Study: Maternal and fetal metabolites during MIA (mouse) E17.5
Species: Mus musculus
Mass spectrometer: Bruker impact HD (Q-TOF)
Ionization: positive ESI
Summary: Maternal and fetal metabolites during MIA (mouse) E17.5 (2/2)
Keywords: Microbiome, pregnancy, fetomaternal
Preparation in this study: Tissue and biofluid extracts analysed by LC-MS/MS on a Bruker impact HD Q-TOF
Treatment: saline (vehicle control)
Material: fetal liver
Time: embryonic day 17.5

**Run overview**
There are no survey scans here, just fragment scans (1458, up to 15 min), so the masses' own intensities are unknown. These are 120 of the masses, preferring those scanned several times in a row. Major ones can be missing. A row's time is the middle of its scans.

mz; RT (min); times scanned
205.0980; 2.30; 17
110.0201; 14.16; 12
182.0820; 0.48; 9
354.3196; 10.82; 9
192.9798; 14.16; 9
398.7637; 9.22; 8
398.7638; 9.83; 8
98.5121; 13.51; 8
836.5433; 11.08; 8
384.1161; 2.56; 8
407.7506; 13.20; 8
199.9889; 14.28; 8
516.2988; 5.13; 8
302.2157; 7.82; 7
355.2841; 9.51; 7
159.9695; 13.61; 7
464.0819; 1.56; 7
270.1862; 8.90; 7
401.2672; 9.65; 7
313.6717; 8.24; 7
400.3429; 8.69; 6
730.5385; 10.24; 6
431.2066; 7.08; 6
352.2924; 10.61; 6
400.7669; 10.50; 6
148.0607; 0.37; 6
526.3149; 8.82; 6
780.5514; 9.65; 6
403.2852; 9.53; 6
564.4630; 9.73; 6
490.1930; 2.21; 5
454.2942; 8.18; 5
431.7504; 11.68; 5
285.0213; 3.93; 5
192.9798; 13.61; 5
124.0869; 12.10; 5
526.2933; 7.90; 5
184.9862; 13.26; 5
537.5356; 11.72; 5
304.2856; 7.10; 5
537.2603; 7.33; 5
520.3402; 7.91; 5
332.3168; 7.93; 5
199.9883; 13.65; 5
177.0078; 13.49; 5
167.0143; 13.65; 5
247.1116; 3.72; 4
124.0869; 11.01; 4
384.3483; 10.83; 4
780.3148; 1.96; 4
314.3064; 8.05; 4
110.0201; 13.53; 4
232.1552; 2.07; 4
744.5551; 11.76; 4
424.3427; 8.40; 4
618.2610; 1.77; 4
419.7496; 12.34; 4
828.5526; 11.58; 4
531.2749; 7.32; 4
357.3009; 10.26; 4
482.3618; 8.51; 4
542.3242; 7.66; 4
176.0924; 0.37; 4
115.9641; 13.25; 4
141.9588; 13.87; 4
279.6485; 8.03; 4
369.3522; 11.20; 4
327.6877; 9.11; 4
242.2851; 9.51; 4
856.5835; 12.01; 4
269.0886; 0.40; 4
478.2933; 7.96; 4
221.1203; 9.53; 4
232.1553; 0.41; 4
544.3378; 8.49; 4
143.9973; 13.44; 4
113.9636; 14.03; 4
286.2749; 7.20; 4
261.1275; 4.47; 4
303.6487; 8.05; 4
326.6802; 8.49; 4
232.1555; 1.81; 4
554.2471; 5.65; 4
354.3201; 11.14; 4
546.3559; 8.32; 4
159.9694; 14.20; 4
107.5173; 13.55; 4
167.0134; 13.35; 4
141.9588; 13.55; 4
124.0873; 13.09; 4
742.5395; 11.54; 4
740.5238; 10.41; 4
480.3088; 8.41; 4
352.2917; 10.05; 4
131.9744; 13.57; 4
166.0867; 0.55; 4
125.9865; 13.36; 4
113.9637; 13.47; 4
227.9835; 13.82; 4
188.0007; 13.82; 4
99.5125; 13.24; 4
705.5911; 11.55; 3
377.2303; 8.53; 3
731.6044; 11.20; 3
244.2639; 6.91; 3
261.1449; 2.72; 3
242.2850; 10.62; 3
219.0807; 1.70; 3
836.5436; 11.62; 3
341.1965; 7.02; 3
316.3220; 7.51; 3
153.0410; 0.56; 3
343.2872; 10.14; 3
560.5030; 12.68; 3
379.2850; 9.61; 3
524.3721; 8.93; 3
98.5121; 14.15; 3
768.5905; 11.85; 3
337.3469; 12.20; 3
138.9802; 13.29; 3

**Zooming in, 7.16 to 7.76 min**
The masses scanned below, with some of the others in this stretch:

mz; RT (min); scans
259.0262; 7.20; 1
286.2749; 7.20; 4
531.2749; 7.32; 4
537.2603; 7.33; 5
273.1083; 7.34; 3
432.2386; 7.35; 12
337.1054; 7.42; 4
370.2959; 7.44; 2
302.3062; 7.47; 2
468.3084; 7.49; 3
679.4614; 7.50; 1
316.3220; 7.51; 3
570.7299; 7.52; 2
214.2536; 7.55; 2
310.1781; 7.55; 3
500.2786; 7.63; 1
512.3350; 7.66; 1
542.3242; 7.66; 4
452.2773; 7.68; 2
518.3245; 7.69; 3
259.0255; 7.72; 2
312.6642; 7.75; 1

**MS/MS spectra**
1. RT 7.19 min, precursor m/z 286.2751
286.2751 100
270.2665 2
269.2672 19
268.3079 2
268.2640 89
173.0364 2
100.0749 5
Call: The ion is C17H36NO2+. This scan alone may not settle the call. Confidence 0.97.
Candidates for C17H35NO2 [M+H]+, with the chance of each: 0.08 3-dehydro-15-methylhexadecasphinganine, CC(C)CCCCCCCCCCCC(=O)C(N)CO; 0.92 something else
Assigned peaks: 286.2751 = C17H36NO2+ (precursor); 268.2640 = C17H34NO+ (H2O lost); 100.0749 = C5H10NO+

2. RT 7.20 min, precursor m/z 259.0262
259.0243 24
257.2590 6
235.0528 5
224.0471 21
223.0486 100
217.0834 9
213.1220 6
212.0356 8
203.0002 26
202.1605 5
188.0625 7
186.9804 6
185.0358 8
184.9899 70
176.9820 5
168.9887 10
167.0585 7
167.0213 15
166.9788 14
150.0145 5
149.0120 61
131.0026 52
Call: Reads as metal adduct ion. Confidence 0.63.

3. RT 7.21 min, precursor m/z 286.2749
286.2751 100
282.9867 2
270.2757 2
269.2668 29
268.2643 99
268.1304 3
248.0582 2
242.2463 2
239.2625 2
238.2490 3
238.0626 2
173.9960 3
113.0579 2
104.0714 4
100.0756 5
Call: Likely formula C17H35NO2 ([M+H]+, ion C17H36NO2+). This scan alone may not settle the call. Confidence 0.79.
Assigned peaks: 286.2751 = C17H36NO2+ (precursor); 268.2643 = C17H34NO+ (H2O lost); 100.0756 = C5H10NO+

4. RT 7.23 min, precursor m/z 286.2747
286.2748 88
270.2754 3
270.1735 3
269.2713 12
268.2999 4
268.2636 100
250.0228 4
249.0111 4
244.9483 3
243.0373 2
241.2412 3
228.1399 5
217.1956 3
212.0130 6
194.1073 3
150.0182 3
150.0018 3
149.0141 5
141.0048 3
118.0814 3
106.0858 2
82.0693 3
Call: Likely formula C17H35NO2 ([M+H]+, ion C17H36NO2+). This scan alone may not settle the call. Confidence 0.81.
Assigned peaks: 286.2748 = C17H36NO2+ (precursor); 268.2636 = C17H34NO+ (H2O lost)

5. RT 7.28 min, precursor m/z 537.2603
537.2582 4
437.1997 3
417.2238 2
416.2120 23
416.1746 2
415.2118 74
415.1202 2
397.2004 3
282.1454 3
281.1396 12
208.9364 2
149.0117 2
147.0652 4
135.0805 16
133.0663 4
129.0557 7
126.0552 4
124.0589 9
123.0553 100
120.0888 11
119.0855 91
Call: Low-mass fragments fit 129.0557 C6H9O3+, 119.0855 C9H11+. Tentative formulas, best first: C30H37N2O7+, score 0.09.

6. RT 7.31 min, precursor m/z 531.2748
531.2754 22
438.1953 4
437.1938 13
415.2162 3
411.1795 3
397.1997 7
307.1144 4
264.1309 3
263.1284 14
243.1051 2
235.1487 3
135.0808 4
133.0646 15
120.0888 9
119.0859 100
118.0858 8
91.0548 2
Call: Low-mass fragments fit 119.0859 C9H11+, 118.0858 C5H12NO2+.

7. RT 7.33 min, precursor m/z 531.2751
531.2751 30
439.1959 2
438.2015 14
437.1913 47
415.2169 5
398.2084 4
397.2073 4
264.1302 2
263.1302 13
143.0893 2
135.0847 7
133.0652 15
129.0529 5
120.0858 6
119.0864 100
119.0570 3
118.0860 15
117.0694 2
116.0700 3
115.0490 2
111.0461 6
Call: Low-mass fragments fit 119.0864 C9H11+, 118.0860 C5H12NO2+.

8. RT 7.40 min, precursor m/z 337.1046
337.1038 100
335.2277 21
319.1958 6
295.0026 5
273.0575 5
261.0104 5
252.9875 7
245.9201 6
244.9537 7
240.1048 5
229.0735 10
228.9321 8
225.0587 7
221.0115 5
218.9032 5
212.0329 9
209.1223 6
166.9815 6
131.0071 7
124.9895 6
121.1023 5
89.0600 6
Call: Low-mass fragments fit 121.1023 C9H13+, 89.0600 C4H9O2+.

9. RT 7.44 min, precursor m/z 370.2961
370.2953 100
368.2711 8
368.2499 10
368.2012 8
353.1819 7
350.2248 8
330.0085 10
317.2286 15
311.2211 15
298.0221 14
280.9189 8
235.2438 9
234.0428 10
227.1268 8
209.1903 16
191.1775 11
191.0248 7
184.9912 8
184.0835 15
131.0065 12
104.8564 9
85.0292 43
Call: The ion is C21H40NO4+.

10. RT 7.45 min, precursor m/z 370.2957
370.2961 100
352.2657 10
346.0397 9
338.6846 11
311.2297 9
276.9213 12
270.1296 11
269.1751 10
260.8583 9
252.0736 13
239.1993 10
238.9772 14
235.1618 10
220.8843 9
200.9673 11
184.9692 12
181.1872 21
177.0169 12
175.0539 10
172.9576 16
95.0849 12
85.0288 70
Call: Ion formula probably C21H40NO4+.

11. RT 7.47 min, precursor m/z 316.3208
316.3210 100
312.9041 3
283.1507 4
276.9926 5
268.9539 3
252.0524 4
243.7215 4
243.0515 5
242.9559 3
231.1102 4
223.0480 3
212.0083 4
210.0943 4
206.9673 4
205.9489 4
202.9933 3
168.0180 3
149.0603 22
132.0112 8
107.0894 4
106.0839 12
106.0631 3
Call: Ion formula probably C19H42NO2+. This scan alone may not settle the call.

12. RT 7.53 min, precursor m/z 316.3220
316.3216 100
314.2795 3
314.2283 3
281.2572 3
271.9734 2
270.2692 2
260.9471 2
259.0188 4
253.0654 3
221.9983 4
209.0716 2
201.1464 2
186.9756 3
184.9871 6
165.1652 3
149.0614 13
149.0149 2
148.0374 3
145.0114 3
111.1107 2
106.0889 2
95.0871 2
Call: Ion formula probably C19H42NO2+. This scan alone may not settle the call.

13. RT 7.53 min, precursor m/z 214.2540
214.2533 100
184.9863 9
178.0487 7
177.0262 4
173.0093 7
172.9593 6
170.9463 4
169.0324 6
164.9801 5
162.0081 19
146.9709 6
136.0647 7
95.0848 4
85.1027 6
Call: Ion formula probably C14H32N+. This scan alone may not settle the call.

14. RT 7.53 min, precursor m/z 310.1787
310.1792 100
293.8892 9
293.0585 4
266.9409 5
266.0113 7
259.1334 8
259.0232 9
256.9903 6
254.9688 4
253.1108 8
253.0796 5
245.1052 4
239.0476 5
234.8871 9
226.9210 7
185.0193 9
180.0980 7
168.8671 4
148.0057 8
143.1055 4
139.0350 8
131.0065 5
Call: The ion is C18H25NNaO2+. This ion alone may not settle the call.

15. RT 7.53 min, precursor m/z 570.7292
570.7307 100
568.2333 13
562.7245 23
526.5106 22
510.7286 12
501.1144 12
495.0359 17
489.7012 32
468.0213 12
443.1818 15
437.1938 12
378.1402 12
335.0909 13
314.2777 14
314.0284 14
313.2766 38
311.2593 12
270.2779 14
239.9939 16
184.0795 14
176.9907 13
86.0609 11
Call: Low-mass fragments fit 86.0609 C4H8NO+.

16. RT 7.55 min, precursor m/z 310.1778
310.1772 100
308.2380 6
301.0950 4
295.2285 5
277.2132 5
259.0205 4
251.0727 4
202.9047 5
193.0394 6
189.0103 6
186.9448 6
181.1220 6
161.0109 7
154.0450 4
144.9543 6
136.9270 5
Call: The ion is C18H25NNaO2+. This ion alone may not settle the call.

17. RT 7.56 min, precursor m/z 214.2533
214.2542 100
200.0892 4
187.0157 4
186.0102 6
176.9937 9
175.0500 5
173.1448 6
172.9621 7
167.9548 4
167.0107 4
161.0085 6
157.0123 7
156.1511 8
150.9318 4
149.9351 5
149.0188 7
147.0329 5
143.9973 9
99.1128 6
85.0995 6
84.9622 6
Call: Ion formula probably C14H32N+.

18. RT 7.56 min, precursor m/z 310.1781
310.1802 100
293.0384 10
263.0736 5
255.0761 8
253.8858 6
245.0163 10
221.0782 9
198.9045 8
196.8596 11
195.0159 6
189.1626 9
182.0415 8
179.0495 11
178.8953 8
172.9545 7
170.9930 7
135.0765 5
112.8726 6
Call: The ion is C18H25NNaO2+. This ion alone may not settle the call.

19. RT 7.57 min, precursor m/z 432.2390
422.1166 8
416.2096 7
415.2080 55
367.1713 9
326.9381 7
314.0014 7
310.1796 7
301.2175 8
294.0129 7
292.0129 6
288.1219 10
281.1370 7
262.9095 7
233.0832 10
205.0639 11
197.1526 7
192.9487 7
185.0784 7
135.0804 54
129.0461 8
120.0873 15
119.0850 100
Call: Ion formula probably C24H34NO6+. Confidence 0.55.
Assigned peaks: 310.1796 = C20H24NO2+; 301.2175 = C20H29O2+; 288.1219 = C16H18NO4+; 281.1370 = C15H21O5+; 205.0639 = C15H9O+; 197.1526 = C12H21O2+; 135.0804 = C9H11O+; 119.0850 = C9H11+

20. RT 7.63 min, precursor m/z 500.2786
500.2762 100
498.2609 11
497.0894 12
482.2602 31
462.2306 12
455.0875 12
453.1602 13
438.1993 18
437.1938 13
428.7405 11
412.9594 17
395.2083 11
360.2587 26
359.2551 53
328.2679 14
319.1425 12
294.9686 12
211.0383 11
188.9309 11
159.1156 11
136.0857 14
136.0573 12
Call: [M+H]+ of LPE 20:5, C25H42NO7P (rule-based lipid annotation).

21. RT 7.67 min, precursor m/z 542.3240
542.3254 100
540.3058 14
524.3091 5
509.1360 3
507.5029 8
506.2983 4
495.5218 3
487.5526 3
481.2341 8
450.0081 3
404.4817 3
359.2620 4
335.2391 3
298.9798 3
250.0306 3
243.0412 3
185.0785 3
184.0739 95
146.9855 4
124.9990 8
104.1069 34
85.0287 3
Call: Probably LPC 20:5, C28H48NO7P, as [M+H]+. Confidence 0.77.
Assigned peaks: 542.3254 = C28H49NO7P+ (precursor); 184.0739 = C5H15NO4P+; 146.9855 = C4H4O4P+; 124.9990 = C2H6O4P+; 104.1069 = C5H14NO+

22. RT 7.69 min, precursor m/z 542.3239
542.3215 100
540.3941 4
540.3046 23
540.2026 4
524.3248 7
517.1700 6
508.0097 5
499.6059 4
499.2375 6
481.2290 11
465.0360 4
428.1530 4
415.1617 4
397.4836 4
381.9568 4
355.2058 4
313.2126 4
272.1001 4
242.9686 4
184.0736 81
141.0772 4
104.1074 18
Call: [M+H]+ of LPC 20:5, C28H48NO7P (rule-based lipid annotation).
Assigned peaks: 542.3215 = C28H49NO7P+ (precursor); 355.2058 = C19H32O4P+; 313.2126 = C14H34O5P+; 184.0736 = C5H15NO4P+; 104.1074 = C5H14NO+

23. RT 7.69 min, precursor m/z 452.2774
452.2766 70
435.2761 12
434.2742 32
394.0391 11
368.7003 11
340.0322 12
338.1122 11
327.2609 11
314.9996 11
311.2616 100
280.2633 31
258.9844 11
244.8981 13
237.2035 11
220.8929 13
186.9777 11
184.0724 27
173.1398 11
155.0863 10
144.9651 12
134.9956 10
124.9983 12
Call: Ion formula probably C21H43NO7P+. Much of the strong signal is not assigned to this ion.

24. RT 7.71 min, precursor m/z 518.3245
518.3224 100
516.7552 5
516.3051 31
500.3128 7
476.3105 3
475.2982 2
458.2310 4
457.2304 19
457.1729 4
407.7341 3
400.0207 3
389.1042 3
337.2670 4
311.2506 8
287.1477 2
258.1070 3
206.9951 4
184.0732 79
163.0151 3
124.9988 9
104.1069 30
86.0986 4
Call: Likely formula C26H48NO7P ([M+H]+, ion C26H49NO7P+). This scan alone may not settle the call. Confidence 0.76.
Assigned peaks: 518.3224 = C26H49NO7P+ (precursor); 500.3128 = C26H47NO6P+ (H2O lost); 184.0732 = C5H15NO4P+; 104.1069 = C5H14NO+

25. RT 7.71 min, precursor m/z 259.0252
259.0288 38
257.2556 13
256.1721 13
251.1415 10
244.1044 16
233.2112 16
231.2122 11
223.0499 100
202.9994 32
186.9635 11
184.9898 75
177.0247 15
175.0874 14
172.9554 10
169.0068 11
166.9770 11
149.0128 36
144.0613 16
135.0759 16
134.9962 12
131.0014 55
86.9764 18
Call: Neutral losses: HCl to 223.0499.

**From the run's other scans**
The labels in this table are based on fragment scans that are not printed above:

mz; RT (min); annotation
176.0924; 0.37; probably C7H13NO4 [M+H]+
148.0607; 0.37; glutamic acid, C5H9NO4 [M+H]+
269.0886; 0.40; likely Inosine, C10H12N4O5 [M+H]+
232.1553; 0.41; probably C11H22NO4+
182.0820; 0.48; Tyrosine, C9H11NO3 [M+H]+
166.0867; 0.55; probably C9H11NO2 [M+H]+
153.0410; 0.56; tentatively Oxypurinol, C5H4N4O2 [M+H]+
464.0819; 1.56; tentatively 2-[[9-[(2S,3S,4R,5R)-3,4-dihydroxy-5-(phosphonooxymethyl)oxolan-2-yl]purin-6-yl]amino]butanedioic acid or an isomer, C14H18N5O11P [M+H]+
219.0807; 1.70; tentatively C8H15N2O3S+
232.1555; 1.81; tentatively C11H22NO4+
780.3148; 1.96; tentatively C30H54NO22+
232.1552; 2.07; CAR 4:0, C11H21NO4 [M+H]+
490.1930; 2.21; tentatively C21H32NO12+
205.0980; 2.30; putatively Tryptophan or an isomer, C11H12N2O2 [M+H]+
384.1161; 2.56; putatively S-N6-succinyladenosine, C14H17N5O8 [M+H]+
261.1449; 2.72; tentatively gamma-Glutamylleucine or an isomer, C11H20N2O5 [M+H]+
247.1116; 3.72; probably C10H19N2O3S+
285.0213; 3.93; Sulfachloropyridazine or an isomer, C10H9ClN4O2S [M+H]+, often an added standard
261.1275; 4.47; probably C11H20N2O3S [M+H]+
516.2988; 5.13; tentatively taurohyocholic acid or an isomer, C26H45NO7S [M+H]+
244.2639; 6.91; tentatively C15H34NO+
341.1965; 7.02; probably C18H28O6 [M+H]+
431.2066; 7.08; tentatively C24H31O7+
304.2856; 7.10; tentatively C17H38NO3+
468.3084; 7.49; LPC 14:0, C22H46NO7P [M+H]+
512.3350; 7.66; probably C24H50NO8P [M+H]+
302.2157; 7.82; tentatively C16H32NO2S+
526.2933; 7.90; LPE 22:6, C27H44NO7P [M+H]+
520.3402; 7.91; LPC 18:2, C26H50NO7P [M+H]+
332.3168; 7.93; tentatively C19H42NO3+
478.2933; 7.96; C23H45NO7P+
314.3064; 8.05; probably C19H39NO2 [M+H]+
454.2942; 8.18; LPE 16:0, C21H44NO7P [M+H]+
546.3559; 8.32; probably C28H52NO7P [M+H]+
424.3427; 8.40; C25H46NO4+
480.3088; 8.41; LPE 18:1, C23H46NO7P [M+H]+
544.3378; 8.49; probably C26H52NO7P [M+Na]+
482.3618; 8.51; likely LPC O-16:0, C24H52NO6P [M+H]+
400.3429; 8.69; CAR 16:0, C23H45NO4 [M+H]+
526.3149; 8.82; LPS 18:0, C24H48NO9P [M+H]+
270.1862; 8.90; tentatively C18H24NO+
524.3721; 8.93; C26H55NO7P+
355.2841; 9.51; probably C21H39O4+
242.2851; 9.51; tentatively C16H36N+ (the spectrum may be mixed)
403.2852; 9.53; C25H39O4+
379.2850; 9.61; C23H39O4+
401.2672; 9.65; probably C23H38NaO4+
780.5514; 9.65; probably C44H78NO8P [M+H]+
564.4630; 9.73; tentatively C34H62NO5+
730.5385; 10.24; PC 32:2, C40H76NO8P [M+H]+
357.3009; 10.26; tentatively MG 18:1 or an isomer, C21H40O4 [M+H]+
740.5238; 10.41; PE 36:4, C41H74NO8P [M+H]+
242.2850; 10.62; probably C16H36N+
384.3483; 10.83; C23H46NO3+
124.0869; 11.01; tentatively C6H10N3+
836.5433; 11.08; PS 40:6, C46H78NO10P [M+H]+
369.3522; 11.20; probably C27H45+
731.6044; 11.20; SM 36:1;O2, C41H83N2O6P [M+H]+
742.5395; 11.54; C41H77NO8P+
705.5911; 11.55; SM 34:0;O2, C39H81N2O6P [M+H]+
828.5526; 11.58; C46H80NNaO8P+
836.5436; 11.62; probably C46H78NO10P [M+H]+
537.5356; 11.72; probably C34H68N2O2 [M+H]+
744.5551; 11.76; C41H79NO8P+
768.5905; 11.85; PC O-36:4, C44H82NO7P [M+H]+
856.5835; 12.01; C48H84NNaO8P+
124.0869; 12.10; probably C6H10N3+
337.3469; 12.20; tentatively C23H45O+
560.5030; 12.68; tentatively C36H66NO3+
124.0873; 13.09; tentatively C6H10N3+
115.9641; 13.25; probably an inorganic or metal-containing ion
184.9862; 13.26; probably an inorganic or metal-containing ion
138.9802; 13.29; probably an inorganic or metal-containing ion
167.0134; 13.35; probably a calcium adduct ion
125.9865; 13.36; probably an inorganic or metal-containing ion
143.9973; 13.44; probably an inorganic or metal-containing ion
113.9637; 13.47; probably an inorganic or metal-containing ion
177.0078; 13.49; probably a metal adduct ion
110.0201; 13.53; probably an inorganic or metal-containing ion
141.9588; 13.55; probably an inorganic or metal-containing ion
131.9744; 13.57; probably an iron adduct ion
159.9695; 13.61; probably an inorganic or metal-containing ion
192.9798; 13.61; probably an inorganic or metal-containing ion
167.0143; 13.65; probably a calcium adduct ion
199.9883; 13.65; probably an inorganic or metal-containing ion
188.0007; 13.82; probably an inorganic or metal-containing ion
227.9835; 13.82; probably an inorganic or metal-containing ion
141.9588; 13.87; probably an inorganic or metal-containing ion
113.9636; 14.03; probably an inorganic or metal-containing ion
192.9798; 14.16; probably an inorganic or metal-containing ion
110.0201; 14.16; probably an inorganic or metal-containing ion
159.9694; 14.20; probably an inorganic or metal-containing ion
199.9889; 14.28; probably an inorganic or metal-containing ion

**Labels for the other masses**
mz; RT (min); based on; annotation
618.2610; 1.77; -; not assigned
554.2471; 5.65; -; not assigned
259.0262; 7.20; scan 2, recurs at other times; probably a metal adduct ion (perhaps background, or a peak's tail)
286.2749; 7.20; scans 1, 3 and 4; probably C17H35NO2 [M+H]+
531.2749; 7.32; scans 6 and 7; not assigned
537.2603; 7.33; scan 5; not assigned
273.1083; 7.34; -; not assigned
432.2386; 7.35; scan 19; tentatively C24H34NO6+
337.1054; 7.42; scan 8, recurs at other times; not assigned (perhaps background, or a peak's tail)
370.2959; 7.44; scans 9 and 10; probably C21H40NO4+
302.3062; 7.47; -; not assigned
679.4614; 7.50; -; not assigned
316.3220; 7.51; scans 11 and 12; tentatively C19H42NO2+
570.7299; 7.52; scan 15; not assigned
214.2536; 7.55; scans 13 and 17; tentatively C14H32N+
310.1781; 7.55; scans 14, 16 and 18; probably C18H25NNaO2+
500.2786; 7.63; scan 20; LPE 20:5, C25H42NO7P [M+H]+
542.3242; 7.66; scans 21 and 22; likely LPC 20:5, C28H48NO7P [M+H]+
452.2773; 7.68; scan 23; tentatively C21H43NO7P+ (the spectrum may be mixed)
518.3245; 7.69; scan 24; probably C26H48NO7P [M+H]+
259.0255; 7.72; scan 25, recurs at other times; not assigned (perhaps background, or a peak's tail)
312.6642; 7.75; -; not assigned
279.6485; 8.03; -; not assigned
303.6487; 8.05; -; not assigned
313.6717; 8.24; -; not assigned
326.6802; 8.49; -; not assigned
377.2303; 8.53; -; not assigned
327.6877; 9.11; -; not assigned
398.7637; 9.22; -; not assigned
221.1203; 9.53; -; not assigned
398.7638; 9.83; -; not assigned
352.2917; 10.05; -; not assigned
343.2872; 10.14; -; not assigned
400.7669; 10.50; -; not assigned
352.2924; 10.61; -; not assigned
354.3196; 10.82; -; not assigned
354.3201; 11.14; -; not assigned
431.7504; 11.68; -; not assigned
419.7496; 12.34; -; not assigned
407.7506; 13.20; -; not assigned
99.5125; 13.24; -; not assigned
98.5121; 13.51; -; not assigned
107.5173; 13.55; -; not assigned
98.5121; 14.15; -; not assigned